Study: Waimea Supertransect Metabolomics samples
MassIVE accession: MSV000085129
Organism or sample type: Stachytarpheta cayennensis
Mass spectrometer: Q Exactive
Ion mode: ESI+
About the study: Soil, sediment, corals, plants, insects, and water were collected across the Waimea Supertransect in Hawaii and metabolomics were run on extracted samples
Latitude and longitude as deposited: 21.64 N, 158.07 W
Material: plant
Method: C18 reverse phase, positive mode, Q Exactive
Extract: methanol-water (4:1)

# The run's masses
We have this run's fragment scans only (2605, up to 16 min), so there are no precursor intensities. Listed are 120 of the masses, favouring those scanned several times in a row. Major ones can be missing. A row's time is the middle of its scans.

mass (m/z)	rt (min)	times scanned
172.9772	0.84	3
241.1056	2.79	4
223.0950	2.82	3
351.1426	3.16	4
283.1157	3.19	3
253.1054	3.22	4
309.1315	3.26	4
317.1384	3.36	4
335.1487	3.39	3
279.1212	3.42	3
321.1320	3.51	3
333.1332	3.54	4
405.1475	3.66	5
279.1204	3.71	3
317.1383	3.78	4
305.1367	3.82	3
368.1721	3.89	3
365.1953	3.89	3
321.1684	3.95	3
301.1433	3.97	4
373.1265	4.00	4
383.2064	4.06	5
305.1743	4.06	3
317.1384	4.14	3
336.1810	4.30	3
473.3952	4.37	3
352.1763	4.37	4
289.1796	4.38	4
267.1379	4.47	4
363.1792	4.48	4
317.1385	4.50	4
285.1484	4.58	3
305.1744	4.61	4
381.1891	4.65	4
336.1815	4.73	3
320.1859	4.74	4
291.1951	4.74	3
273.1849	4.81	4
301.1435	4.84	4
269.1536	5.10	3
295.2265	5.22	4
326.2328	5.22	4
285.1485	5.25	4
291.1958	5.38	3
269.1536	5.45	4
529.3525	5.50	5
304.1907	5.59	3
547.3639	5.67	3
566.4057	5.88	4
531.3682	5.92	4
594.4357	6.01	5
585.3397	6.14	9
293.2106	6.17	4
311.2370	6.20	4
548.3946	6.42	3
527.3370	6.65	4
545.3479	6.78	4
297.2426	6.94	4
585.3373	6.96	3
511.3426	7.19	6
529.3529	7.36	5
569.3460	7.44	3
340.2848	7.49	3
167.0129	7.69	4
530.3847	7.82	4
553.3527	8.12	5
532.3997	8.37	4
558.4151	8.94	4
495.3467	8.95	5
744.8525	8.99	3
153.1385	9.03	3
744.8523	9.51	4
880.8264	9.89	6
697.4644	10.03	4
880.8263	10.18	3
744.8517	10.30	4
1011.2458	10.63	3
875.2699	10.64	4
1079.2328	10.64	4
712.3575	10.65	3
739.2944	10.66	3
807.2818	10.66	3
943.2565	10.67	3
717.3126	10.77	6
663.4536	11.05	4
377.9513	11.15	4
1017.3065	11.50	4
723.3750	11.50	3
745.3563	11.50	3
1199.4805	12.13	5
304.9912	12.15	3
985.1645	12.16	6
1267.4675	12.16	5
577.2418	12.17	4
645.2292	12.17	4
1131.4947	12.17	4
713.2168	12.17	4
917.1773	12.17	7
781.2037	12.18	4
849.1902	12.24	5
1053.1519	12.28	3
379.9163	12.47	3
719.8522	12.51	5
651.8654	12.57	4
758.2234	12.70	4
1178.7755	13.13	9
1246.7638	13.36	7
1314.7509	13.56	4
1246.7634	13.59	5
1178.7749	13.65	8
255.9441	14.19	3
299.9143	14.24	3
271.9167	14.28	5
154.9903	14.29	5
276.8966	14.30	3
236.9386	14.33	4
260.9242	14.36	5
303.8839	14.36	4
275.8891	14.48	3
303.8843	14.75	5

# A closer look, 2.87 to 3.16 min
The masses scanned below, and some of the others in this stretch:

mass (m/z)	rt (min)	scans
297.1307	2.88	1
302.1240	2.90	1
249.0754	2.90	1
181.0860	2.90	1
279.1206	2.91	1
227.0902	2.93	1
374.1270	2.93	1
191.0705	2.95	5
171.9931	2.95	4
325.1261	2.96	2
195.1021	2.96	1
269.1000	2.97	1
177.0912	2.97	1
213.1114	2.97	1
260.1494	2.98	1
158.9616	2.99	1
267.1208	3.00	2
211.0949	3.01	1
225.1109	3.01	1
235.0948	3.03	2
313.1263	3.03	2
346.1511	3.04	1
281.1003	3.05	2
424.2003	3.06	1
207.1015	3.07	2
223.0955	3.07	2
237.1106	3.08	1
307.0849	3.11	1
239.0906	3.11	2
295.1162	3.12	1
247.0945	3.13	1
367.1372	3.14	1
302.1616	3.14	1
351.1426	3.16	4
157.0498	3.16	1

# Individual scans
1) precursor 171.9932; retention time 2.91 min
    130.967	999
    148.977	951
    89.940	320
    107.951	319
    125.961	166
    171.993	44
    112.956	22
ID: Likely inorganic or metal-containing ion. (p = 0.80)

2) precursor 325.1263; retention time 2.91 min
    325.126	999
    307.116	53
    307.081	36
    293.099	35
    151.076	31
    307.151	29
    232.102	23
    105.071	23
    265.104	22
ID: Tentative composition C14H22NaO7+. (p = 0.74).
Peak assignments: m/z 325.126 C14H22NaO7+ precursor; m/z 307.116 C14H20NaO6+ (H2O lost); m/z 293.099 C13H18NaO6+ (CH4O lost); m/z 265.104 C12H18NaO5+ (C2H4O2 lost); m/z 151.076 C9H11O2+; m/z 105.071 C8H9+

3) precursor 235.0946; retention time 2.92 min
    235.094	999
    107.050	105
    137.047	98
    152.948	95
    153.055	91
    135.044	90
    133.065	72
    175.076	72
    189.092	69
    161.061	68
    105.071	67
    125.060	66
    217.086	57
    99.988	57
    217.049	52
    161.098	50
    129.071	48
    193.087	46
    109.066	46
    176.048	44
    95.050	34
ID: Ion C11H16NaO4+, likely [M+Na]+ of C11H16O4; structure open. Another ion of the same compound would help confirm this. (p = 0.75).
Peak assignments: m/z 235.094 C11H16NaO4+ precursor; m/z 193.087 C11H13O3+; m/z 175.076 C11H11O2+; m/z 161.061 C10H9O2+; m/z 153.055 C8H9O3+ (C3H7NaO lost); m/z 135.044 C8H7O2+; m/z 133.065 C9H9O+; m/z 129.071 C10H9+; m/z 125.060 C7H9O2+; m/z 109.066 C7H9O+; m/z 107.050 C7H7O+

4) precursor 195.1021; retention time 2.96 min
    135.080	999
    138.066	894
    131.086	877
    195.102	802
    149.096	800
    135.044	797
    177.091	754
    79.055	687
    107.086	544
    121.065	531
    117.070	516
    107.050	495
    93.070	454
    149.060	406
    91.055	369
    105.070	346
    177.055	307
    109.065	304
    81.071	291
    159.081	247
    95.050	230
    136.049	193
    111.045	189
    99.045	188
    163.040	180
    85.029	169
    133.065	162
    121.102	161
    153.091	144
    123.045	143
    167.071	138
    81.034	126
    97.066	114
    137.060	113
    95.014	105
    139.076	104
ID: The ion is C11H15O3+. (p = 1.00).
Peak assignments: m/z 195.102 C11H15O3+ precursor; m/z 177.091 C11H13O2+ (H2O lost); m/z 167.071 C9H11O3+ (C2H4 lost); m/z 159.081 C11H11O+ (2 H2O lost); m/z 153.091 C9H13O2+ (C2H2O lost); m/z 149.096 C10H13O+ (CH2O2 lost); m/z 149.060 C9H9O2+ (C2H6O lost); m/z 139.076 C8H11O2+ (C3H4O lost); m/z 137.060 C8H9O2+ (C3H6O lost); m/z 135.080 C9H11O+ (C2H4O2 lost); m/z 135.044 C8H7O2+ (C3H8O lost); m/z 133.065 C9H9O+ (C2H6O2 lost); m/z 131.086 C10H11+ (CH2O2 + H2O lost); m/z 123.045 C7H7O2+ (C4H8O lost); m/z 121.102 C9H13+ (C2H2O3 lost); m/z 121.065 C8H9O+ (C3H6O2 lost); m/z 117.070 C9H9+ (C2H6O3 lost); m/z 111.045 C6H7O2+ (C5H8O lost); m/z 109.065 C7H9O+ (C4H6O2 lost); m/z 107.086 C8H11+ (C3H4O3 lost); m/z 107.050 C7H7O+ (C4H8O2 lost); m/z 105.070 C8H9+ (C3H6O3 lost); m/z 99.045 C5H7O2+ (C6H8O lost); m/z 97.066 C6H9O+ (C5H6O2 lost); m/z 95.050 C6H7O+; m/z 95.014 C5H3O2+; m/z 93.070 C7H9+; m/z 91.055 C7H7+; m/z 85.029 C4H5O2+; m/z 81.071 C6H9+; m/z 81.034 C5H5O+; m/z 79.055 C6H7+

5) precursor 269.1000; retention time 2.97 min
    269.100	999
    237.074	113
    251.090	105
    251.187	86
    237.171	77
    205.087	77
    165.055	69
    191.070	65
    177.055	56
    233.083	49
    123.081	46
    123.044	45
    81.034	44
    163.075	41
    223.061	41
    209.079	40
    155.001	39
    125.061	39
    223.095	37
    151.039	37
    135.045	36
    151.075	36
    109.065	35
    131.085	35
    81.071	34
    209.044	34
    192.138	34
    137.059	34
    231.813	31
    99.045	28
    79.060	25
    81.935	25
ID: Tentative composition C11H18NaO6+. (p = 0.83).
Peak assignments: m/z 269.100 C11H18NaO6+ precursor; m/z 251.090 C11H16NaO5+ (H2O lost); m/z 237.074 C10H14NaO5+ (CH4O lost); m/z 223.095 C10H16NaO4+ (CH2O2 lost); m/z 209.079 C9H14NaO4+ (C2H4O2 lost); m/z 191.070 C11H11O3+; m/z 177.055 C10H9O3+; m/z 165.055 C9H9O3+; m/z 163.075 C10H11O2+; m/z 151.075 C9H11O2+; m/z 151.039 C8H7O3+; m/z 137.059 C8H9O2+; m/z 135.045 C8H7O2+; m/z 131.085 C10H11+; m/z 125.061 C7H9O2+; m/z 123.081 C8H11O+; m/z 123.044 C7H7O2+; m/z 109.065 C7H9O+; m/z 99.045 C5H7O2+; m/z 81.071 C6H9+; m/z 81.034 C5H5O+

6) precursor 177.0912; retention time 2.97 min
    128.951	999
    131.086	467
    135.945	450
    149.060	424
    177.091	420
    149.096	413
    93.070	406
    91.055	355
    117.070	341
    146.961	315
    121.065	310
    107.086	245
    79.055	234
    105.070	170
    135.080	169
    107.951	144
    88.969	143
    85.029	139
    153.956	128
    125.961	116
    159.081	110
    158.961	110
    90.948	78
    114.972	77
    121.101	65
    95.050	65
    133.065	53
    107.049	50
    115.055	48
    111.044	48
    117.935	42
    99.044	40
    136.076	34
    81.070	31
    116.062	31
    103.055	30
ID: The ion is C11H13O2+. (p = 0.99).
Peak assignments: m/z 177.091 C11H13O2+ precursor; m/z 159.081 C11H11O+ (H2O lost); m/z 149.096 C10H13O+ (CO lost); m/z 149.060 C9H9O2+ (C2H4 lost); m/z 135.080 C9H11O+ (C2H2O lost); m/z 133.065 C9H9O+ (C2H4O lost); m/z 131.086 C10H11+ (CH2O2 lost); m/z 121.101 C9H13+ (C2O2 lost); m/z 121.065 C8H9O+ (C3H4O lost); m/z 117.070 C9H9+ (C2H4O2 lost); m/z 115.055 C9H7+ (C2H6O2 lost); m/z 111.044 C6H7O2+ (C5H6 lost); m/z 107.086 C8H11+ (C3H2O2 lost); m/z 107.049 C7H7O+ (C4H6O lost); m/z 105.070 C8H9+ (C3H4O2 lost); m/z 99.044 C5H7O2+ (C6H6 lost); m/z 95.050 C6H7O+ (C5H6O lost); m/z 93.070 C7H9+ (C4H4O2 lost); m/z 91.055 C7H7+ (C4H6O2 lost); m/z 85.029 C4H5O2+ (C7H8 lost); m/z 79.055 C6H7+ (C5H6O2 lost)

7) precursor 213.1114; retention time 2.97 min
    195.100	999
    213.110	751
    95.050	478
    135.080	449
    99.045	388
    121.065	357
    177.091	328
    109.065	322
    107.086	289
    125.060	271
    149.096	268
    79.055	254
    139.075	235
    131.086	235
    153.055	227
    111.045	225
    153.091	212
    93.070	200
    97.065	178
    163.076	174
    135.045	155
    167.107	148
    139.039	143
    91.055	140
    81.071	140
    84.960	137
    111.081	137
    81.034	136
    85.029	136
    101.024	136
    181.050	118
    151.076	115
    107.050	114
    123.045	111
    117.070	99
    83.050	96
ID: Mass differences fit H2O to 195.100, 2 H2O to 177.091, C2H4O2 to 153.091, CH2O2 + H2O to 149.096. Small ions: 153.055 C8H9O3+, 149.096 C10H13O+, 139.039 C7H7O3+, 125.060 C7H9O2+, 123.045 C7H7O2+, 121.065 C8H9O+, 111.081 C7H11O+, 111.045 C6H7O2+, 109.065 C7H9O+, 107.086 C8H11+, 107.050 C7H7O+, 101.024 C4H5O3+, 99.045 C5H7O2+, 97.065 C6H9O+, 95.050 C6H7O+, 93.070 C7H9+, 91.055 C7H7+, 85.029 C4H5O2+, 83.050 C5H7O+, 81.071 C6H9+, 81.034 C5H5O+, 79.055 C6H7+. Formula: undetermined. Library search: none.

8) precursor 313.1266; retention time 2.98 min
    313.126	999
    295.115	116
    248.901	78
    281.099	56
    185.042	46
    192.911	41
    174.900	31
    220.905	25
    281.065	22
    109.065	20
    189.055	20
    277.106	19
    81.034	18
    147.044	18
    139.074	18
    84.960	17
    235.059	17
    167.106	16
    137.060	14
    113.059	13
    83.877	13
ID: Tentative composition C13H22NaO7+. A better scan would help confirm this. (p = 0.83).
Peak assignments: m/z 313.126 C13H22NaO7+ precursor; m/z 295.115 C13H20NaO6+ (H2O lost); m/z 281.099 C12H18NaO6+ (CH4O lost); m/z 189.055 C11H9O3+; m/z 185.042 C6H10NaO5+; m/z 147.044 C9H7O2+; m/z 137.060 C8H9O2+; m/z 113.059 C6H9O2+; m/z 109.065 C7H9O+; m/z 81.034 C5H5O+

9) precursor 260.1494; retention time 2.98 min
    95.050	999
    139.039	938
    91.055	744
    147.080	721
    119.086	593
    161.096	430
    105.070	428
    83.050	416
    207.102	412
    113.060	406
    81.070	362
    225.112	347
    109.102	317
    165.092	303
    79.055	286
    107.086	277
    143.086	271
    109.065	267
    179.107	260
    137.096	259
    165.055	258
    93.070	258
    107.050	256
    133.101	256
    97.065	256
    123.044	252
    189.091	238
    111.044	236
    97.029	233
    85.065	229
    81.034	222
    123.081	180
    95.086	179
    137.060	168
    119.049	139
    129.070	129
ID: Ion C12H22NO5+, likely [M+NH4]+ of C12H18O5; structure open. (p = 1.00).
Peak assignments: m/z 225.112 C12H17O4+ (H2O + NH3 lost); m/z 207.102 C12H15O3+ (2 H2O + NH3 lost); m/z 189.091 C12H13O2+; m/z 179.107 C11H15O2+; m/z 165.092 C10H13O2+; m/z 165.055 C9H9O3+; m/z 161.096 C11H13O+; m/z 147.080 C10H11O+; m/z 143.086 C11H11+; m/z 139.039 C7H7O3+; m/z 137.096 C9H13O+; m/z 137.060 C8H9O2+; m/z 133.101 C10H13+; m/z 129.070 C10H9+; m/z 123.081 C8H11O+; m/z 123.044 C7H7O2+; m/z 119.086 C9H11+; m/z 119.049 C8H7O+; m/z 113.060 C6H9O2+; m/z 111.044 C6H7O2+; m/z 109.102 C8H13+; m/z 109.065 C7H9O+; m/z 107.086 C8H11+; m/z 107.050 C7H7O+; m/z 105.070 C8H9+; m/z 97.065 C6H9O+; m/z 97.029 C5H5O2+; m/z 95.086 C7H11+; m/z 95.050 C6H7O+; m/z 93.070 C7H9+; m/z 91.055 C7H7+; m/z 85.065 C5H9O+; m/z 83.050 C5H7O+; m/z 81.070 C6H9+; m/z 81.034 C5H5O+; m/z 79.055 C6H7+

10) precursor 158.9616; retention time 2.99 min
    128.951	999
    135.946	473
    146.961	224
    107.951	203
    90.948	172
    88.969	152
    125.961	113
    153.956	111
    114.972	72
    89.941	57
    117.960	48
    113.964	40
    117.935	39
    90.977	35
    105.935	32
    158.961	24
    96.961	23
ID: Likely salt cluster ion. (p = 0.80)

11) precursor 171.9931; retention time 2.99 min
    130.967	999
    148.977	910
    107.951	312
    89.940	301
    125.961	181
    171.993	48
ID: Likely inorganic or metal-containing ion. (p = 0.80)

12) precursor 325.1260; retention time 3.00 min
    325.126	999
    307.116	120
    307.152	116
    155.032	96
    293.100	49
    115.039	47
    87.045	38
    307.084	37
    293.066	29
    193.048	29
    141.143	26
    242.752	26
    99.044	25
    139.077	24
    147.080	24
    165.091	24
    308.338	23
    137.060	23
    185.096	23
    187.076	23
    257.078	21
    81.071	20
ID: Tentative composition C14H22NaO7+. (p = 0.70).
Peak assignments: m/z 325.126 C14H22NaO7+ precursor; m/z 307.116 C14H20NaO6+ (H2O lost); m/z 293.100 C13H18NaO6+ (CH4O lost); m/z 193.048 C8H10NaO4+; m/z 187.076 C12H11O2+; m/z 185.096 C13H13O+; m/z 165.091 C10H13O2+; m/z 155.032 C5H8NaO4+; m/z 147.080 C10H11O+; m/z 137.060 C8H9O2+; m/z 115.039 C5H7O3+; m/z 99.044 C5H7O2+; m/z 87.045 C4H7O2+; m/z 81.071 C6H9+

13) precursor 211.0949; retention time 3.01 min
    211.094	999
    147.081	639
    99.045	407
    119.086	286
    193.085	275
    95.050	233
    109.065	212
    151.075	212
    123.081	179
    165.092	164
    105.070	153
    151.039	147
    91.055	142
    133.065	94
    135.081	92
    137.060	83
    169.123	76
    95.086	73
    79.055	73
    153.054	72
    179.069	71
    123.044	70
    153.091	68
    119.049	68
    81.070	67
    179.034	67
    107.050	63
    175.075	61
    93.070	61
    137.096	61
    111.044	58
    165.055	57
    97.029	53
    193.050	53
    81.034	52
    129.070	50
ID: Tentative composition C9H16NaO4+. This spectrum alone may not be enough to confirm it. (p = 0.72).
Peak assignments: m/z 211.094 C9H16NaO4+ precursor; m/z 153.091 C9H13O2+; m/z 151.075 C9H11O2+; m/z 137.096 C9H13O+; m/z 137.060 C8H9O2+; m/z 135.081 C9H11O+; m/z 133.065 C9H9O+; m/z 123.081 C8H11O+; m/z 123.044 C7H7O2+; m/z 119.086 C9H11+; m/z 119.049 C8H7O+; m/z 111.044 C6H7O2+; m/z 109.065 C7H9O+; m/z 107.050 C7H7O+; m/z 105.070 C8H9+; m/z 99.045 C5H7O2+; m/z 97.029 C5H5O2+; m/z 95.086 C7H11+; m/z 95.050 C6H7O+; m/z 93.070 C7H9+; m/z 91.055 C7H7+; m/z 81.070 C6H9+; m/z 81.034 C5H5O+; m/z 79.055 C6H7+
Possible structures for C9H16O4 [M+Na]+ (probability): Azelaic acid, O=C(O)CCCCCCCC(=O)O, p=0.19; Eucommiol, OCCC1C(CO)=C(CO)CC1O, p=0.03; not listed, p=0.78

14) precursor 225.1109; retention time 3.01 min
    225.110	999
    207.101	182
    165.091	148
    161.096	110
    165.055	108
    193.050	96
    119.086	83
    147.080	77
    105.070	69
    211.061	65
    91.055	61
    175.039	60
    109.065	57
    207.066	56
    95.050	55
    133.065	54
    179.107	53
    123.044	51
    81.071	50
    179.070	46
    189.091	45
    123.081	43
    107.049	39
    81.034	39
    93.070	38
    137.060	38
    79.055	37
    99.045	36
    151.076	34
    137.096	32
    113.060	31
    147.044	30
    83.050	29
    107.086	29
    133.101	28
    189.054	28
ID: Mass differences fit H2O to 207.101, CH2O2 to 179.107, C2H4O2 to 165.091, CH2O2 + H2O to 161.096. Small ions: 133.101 C10H13+, 123.081 C8H11O+, 123.044 C7H7O2+, 119.086 C9H11+, 113.060 C6H9O2+, 109.065 C7H9O+, 107.086 C8H11+, 107.049 C7H7O+, 105.070 C8H9+, 99.045 C5H7O2+, 95.050 C6H7O+, 93.070 C7H9+, 91.055 C7H7+, 83.050 C5H7O+, 81.071 C6H9+, 81.034 C5H5O+, 79.055 C6H7+. Formula: undetermined. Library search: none.

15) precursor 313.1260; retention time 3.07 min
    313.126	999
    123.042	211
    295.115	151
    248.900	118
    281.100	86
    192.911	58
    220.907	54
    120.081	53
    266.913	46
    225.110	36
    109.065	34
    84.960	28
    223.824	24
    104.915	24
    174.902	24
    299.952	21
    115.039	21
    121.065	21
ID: Mass differences fit H2O to 295.115, CH4O to 281.100. Small ions: 121.065 C8H9O+, 120.081 C8H10N+, 115.039 C5H7O3+, 109.065 C7H9O+. Formula: undetermined. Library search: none.

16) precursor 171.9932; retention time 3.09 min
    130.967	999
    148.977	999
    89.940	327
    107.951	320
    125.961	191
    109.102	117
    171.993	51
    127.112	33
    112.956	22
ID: Likely inorganic or metal-containing ion. (p = 0.80)

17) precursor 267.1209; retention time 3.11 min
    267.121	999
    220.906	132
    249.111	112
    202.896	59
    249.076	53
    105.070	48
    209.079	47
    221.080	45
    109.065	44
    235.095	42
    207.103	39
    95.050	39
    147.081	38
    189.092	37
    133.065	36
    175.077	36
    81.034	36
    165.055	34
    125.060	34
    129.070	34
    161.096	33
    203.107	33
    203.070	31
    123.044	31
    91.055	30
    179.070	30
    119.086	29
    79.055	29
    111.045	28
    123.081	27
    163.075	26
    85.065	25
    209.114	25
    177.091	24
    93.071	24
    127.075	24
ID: Likely inorganic or metal-containing ion. A better scan would help confirm this. (p = 0.77)

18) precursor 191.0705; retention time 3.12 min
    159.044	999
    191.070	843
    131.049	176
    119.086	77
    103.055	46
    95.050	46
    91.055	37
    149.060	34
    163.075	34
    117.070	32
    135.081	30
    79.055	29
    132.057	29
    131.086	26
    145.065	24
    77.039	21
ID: The ion is C11H11O3+. (p = 1.00).
Peak assignments: m/z 191.070 C11H11O3+ precursor; m/z 159.044 C10H7O2+ (CH4O lost); m/z 131.049 C9H7O+ (C2H4O2 lost); m/z 119.086 C9H11+ (C2O3 lost); m/z 103.055 C8H7+ (C3H4O3 lost); m/z 95.050 C6H7O+ (C5H4O2 lost)

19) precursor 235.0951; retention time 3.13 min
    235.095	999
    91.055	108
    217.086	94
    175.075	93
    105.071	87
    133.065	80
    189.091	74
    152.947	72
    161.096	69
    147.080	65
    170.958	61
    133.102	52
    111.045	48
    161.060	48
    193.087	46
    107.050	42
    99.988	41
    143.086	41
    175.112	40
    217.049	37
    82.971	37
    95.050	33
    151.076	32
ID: Tentative composition C11H16NaO4+. Another ion of the same compound would help confirm this. (p = 0.75).
Peak assignments: m/z 235.095 C11H16NaO4+ precursor; m/z 193.087 C11H13O3+; m/z 175.075 C11H11O2+; m/z 161.096 C11H13O+; m/z 161.060 C10H9O2+; m/z 151.076 C9H11O2+ (C2H5NaO2 lost); m/z 147.080 C10H11O+; m/z 143.086 C11H11+; m/z 133.102 C10H13+; m/z 133.065 C9H9O+; m/z 111.045 C6H7O2+; m/z 107.050 C7H7O+; m/z 105.071 C8H9+; m/z 95.050 C6H7O+; m/z 91.055 C7H7+

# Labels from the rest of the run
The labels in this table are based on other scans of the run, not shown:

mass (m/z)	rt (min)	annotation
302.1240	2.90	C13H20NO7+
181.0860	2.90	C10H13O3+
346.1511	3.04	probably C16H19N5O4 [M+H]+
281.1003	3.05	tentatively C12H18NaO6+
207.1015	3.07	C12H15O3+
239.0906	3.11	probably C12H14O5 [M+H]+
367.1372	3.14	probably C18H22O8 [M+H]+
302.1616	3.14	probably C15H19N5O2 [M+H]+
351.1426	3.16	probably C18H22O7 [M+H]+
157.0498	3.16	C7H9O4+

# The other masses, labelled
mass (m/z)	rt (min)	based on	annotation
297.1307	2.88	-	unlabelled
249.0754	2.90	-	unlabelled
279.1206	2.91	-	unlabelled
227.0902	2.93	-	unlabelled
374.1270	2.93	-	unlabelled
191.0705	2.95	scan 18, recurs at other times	C11H11O3+ (perhaps background, or a peak's tail)
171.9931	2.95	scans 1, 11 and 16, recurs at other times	probably an inorganic or metal-containing ion (perhaps background, or a peak's tail)
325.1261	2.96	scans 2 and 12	tentatively C14H22NaO7+
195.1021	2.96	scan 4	C11H15O3+
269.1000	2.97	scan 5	tentatively C11H18NaO6+
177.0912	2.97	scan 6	C11H13O2+
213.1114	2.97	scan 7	unlabelled
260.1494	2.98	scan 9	probably C12H18O5 [M+NH4]+
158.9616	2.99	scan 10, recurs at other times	probably a salt cluster ion (perhaps background, or a peak's tail)
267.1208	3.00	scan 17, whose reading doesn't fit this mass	unlabelled
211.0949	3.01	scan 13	tentatively C9H16NaO4+
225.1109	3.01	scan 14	unlabelled
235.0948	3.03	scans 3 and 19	probably C11H16O4 [M+Na]+
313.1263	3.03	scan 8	tentatively C13H22NaO7+
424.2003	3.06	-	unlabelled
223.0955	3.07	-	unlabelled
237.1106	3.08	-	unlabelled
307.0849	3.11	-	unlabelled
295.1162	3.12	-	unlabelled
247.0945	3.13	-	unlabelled